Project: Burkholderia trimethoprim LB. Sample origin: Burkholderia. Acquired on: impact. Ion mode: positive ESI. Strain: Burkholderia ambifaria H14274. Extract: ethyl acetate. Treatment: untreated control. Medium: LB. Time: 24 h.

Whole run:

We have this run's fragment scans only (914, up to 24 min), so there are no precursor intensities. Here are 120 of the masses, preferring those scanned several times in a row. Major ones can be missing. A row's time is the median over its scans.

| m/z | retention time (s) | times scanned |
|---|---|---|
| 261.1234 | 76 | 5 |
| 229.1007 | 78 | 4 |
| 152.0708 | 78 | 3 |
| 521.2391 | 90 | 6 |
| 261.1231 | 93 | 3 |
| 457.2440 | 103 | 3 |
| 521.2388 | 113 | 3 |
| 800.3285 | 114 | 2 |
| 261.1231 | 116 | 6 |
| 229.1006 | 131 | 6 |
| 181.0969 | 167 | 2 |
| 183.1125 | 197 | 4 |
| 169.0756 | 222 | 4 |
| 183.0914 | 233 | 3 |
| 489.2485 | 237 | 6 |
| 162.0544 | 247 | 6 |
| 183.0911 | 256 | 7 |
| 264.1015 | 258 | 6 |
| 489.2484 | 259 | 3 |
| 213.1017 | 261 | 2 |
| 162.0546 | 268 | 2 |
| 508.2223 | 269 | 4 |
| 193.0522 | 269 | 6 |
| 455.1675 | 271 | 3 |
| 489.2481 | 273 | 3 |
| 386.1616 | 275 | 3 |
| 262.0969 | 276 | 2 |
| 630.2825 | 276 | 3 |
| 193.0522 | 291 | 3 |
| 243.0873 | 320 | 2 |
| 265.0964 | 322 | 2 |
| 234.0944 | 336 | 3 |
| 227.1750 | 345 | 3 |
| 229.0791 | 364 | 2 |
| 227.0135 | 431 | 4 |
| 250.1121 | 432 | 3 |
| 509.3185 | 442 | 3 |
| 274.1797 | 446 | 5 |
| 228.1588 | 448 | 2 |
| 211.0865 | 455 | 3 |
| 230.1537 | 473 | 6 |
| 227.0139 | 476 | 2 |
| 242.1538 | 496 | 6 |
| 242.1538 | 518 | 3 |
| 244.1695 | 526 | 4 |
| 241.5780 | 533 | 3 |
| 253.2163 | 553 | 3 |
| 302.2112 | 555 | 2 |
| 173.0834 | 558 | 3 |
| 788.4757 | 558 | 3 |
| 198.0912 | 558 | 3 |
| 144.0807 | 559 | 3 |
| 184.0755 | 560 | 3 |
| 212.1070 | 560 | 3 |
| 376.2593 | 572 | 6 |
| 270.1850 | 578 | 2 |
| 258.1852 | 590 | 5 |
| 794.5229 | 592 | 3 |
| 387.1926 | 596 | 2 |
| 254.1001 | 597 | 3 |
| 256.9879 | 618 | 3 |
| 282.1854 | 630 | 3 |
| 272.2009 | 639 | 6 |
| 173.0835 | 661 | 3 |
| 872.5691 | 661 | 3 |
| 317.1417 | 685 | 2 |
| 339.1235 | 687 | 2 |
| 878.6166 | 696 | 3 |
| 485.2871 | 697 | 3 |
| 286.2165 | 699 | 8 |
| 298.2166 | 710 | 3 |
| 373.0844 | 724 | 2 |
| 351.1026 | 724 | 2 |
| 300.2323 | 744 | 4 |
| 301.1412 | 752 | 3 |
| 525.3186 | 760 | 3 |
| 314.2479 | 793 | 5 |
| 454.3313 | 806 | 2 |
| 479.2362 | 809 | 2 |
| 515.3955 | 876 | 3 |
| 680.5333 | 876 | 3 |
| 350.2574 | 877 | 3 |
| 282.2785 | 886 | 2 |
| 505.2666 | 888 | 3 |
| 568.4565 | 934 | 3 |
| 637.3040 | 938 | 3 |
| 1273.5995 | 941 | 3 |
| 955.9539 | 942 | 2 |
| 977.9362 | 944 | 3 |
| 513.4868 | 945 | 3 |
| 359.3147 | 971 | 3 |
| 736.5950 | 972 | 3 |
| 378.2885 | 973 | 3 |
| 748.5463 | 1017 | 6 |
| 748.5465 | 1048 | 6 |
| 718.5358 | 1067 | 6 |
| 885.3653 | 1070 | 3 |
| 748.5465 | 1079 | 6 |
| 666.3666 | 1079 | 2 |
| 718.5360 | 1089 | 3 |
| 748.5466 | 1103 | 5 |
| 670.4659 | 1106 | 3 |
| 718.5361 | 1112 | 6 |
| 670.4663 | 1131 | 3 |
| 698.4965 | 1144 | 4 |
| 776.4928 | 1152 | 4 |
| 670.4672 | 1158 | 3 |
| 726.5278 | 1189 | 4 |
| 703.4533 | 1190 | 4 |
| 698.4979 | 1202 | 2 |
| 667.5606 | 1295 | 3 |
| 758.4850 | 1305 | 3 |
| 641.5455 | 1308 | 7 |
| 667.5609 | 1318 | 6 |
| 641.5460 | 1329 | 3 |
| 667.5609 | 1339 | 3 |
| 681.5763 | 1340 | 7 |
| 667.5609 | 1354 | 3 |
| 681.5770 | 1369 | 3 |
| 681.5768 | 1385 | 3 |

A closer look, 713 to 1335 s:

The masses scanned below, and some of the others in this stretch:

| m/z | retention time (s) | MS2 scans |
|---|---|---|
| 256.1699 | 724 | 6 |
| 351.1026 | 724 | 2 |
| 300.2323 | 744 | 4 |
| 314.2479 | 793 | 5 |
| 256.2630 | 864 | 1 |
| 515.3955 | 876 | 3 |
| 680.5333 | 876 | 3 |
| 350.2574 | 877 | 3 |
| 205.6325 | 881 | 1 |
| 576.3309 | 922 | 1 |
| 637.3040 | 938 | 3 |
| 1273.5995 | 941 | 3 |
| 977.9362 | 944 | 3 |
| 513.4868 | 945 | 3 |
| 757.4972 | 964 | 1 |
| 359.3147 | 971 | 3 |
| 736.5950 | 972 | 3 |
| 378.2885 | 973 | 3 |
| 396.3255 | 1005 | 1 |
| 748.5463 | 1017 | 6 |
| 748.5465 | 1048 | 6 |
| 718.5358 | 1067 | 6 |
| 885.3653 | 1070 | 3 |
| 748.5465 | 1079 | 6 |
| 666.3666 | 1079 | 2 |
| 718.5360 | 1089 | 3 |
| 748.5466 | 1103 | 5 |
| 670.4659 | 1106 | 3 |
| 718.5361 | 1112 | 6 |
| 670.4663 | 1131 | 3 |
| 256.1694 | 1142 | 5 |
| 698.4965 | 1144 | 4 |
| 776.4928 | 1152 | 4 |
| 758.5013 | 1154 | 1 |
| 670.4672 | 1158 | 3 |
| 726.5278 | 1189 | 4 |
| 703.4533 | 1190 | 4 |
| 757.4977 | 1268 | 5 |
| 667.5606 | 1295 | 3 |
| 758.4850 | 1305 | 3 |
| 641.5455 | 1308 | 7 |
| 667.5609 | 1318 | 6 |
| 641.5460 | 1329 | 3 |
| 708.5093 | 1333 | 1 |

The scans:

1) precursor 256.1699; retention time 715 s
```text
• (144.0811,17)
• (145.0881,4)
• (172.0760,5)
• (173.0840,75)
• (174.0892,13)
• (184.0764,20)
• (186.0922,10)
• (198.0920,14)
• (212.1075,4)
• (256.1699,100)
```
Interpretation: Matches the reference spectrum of 2-(2-Heptenyl)-3-methyl-4-quinolinol. Formula C17H21NO, ion [M+H]+, structure c1ccc2c(=O)c(C)c(CC=CCCCC)[nH]c2c1. Compound class: Organoheterocyclic compounds / Quinolines and derivatives.
Fragment ions: 256.1699: precursor | 212.1075: C14H14NO+ | 198.0920: C13H12NO+ | 186.0922: C12H12NO+ | 184.0764: C12H10NO+ | 173.0840: C11H11NO+• | 172.0760: C11H10NO+ | 144.0811: C10H10N+

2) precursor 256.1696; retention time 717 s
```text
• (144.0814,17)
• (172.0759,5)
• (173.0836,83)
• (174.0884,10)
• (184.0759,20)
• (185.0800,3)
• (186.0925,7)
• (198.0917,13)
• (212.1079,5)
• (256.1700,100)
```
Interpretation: The ion is C17H22NO+. Class: Quinolines and derivatives.
Fragment ions: 256.1700: precursor | 212.1079: C14H14NO+ | 198.0917: C13H12NO+ | 186.0925: C12H12NO+ | 184.0759: C12H10NO+ | 173.0836: C11H11NO+• | 172.0759: C11H10NO+ | 144.0814: C10H10N+

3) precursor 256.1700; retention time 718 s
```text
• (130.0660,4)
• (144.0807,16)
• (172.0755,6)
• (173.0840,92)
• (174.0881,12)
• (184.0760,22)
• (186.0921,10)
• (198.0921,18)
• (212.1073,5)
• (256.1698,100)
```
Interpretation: The ion is C17H22NO+. Class: Quinolines and derivatives.
Fragment ions: 256.1698: precursor | 212.1073: C14H14NO+ | 198.0921: C13H12NO+ | 186.0921: C12H12NO+ | 184.0760: C12H10NO+ | 173.0840: C11H11NO+• | 172.0755: C11H10NO+ | 144.0807: C10H10N+ | 130.0660: C9H8N+

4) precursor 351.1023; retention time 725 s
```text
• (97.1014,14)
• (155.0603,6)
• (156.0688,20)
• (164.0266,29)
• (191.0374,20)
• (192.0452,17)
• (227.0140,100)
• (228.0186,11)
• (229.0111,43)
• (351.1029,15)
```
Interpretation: Best ion formula, uncertain: C18H21Cl2N2O+.
Fragment ions: 351.1029: precursor | 227.0140: C10H9Cl2N2+ | 191.0374: C10H8ClN2+ | 164.0266: C9H7ClN+ | 156.0688: C10H8N2+• | 155.0603: C10H7N2+ | 97.1014: C7H13+

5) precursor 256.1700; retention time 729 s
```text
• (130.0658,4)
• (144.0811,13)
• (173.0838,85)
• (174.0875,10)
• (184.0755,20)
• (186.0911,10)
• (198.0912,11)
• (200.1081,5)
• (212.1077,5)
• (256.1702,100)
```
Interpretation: Putatively 2-(2-Heptenyl)-3-methyl-4-quinolinol (C17H21NO, [M+H]+): CCCCC=CCc1[nH]c2ccccc2c(=O)c1C. (Quinolines and derivatives).
Fragment ions: 256.1702: precursor | 212.1077: C14H14NO+ | 200.1081: C13H14NO+ | 198.0912: C13H12NO+ | 186.0911: C12H12NO+ | 184.0755: C12H10NO+ | 173.0838: C11H11NO+• | 144.0811: C10H10N+ | 130.0658: C9H8N+

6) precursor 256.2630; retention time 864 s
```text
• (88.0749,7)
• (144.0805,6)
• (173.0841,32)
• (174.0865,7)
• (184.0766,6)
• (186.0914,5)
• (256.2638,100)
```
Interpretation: Best ion formula, uncertain: C16H34NO+.

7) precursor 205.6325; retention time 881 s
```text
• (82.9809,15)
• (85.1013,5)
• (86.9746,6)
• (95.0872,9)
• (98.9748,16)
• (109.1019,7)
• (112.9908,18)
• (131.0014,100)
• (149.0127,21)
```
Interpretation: No confident match or formula.

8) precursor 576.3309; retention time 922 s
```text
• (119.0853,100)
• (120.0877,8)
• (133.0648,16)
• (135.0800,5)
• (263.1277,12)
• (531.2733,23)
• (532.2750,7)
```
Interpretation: Candidate ion formulas, none certain: C35H46NO6+ 0.50. Precursor loses C2H7N to 531.2733. By mass alone: 119.0853 C9H11+.

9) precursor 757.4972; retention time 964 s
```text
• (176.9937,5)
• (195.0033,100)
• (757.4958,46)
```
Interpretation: Likely formula C39H75O10P ([M+Na]+, ion C39H75NaO10P+). Class: Glycerophospholipids.
Fragment ions: 757.4958: precursor | 195.0033: C3H9NaO6P+

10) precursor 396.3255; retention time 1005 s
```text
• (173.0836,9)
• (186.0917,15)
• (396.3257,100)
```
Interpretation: Likely formula C27H41NO ([M+H]+, ion C27H42NO+). Class: Quinolines and derivatives.
Fragment ions: 396.3257: precursor | 186.0917: C12H12NO+ | 173.0836: C11H11NO+•

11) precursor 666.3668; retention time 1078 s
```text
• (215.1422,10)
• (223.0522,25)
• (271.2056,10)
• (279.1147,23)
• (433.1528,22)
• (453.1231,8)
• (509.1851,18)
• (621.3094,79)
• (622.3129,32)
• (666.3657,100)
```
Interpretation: Precursor loses C2H7N to 621.3094.

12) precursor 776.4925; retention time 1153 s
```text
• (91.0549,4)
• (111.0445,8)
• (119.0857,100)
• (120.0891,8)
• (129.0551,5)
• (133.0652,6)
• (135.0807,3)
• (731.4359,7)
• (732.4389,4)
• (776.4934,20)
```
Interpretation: By mass alone: 129.0551 C6H9O3+, 119.0857 C9H11+, 111.0445 C6H7O2+.

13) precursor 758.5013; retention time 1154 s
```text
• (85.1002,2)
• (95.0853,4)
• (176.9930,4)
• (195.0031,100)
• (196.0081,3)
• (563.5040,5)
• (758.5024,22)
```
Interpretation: Best ion formula, uncertain: C39H75NaO10P+.

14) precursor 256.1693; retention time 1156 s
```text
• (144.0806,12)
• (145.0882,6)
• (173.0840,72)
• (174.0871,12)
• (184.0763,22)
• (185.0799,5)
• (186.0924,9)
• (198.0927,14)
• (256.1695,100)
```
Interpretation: Candidate ion formulas, none certain: C17H22NO+ 0.96. The first would be C17H21NO as [M+H]+. If C17H22NO+: assigned ions: 186.0924 C12H12NO+, 184.0763 C12H10NO+, 144.0806 C10H10N+.

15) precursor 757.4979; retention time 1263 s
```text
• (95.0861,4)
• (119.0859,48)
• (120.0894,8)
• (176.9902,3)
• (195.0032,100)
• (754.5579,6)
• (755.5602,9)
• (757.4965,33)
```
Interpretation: Best ion formula, uncertain: C39H75NaO10P+.
Fragment ions: 757.4965: precursor | 195.0032: C3H9NaO6P+ | 119.0859: C9H11+

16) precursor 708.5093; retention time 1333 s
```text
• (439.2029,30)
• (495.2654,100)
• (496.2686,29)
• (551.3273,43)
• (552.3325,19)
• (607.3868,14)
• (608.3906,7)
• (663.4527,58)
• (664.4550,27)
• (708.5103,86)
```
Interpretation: Precursor loses C2H7N to 663.4527.

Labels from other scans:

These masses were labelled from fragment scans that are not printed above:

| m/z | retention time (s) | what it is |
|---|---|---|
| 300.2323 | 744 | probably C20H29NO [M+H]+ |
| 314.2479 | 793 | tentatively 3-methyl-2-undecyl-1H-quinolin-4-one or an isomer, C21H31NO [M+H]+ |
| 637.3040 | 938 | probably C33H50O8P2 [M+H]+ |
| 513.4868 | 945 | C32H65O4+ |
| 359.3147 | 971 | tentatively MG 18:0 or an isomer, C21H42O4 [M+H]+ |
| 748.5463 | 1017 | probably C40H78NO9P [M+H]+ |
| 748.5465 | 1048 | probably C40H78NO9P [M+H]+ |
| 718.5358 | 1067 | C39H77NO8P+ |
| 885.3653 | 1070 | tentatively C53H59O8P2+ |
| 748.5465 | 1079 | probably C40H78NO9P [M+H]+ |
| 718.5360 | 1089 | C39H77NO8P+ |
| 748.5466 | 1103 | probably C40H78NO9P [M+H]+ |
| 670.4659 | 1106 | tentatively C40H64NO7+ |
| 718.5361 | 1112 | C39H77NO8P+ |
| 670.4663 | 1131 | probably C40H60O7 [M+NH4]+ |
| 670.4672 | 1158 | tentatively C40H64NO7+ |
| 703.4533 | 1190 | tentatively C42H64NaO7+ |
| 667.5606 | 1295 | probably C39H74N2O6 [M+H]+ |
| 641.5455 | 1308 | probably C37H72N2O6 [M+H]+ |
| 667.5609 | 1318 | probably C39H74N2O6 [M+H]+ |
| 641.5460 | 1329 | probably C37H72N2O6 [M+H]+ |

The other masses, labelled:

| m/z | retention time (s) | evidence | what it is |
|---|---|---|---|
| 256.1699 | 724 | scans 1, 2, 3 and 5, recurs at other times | putatively 2-(2-Heptenyl)-3-methyl-4-quinolinol, C17H21NO [M+H]+ (perhaps background, or a peak's tail) |
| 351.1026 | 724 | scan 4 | tentatively C18H21Cl2N2O+ |
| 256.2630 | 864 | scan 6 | tentatively C16H34NO+ |
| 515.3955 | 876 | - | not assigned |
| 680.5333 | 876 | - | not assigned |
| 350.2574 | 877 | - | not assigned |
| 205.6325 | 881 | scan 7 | not assigned |
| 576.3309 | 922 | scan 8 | not assigned |
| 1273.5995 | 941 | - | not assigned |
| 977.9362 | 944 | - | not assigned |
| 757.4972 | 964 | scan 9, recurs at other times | probably C39H75O10P [M+Na]+ (perhaps background, or a peak's tail) |
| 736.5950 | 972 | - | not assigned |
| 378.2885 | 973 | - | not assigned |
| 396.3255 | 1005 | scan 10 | probably C27H41NO [M+H]+ |
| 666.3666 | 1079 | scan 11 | not assigned |
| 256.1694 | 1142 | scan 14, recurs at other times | not assigned (perhaps background, or a peak's tail) |
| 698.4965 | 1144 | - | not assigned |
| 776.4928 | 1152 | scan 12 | not assigned |
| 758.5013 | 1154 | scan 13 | perhaps an isotope peak of C39H75NaO10P+ |
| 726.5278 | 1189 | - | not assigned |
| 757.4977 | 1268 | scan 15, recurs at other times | tentatively C39H75NaO10P+ (perhaps background, or a peak's tail) |
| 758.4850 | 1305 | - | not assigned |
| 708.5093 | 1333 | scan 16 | not assigned |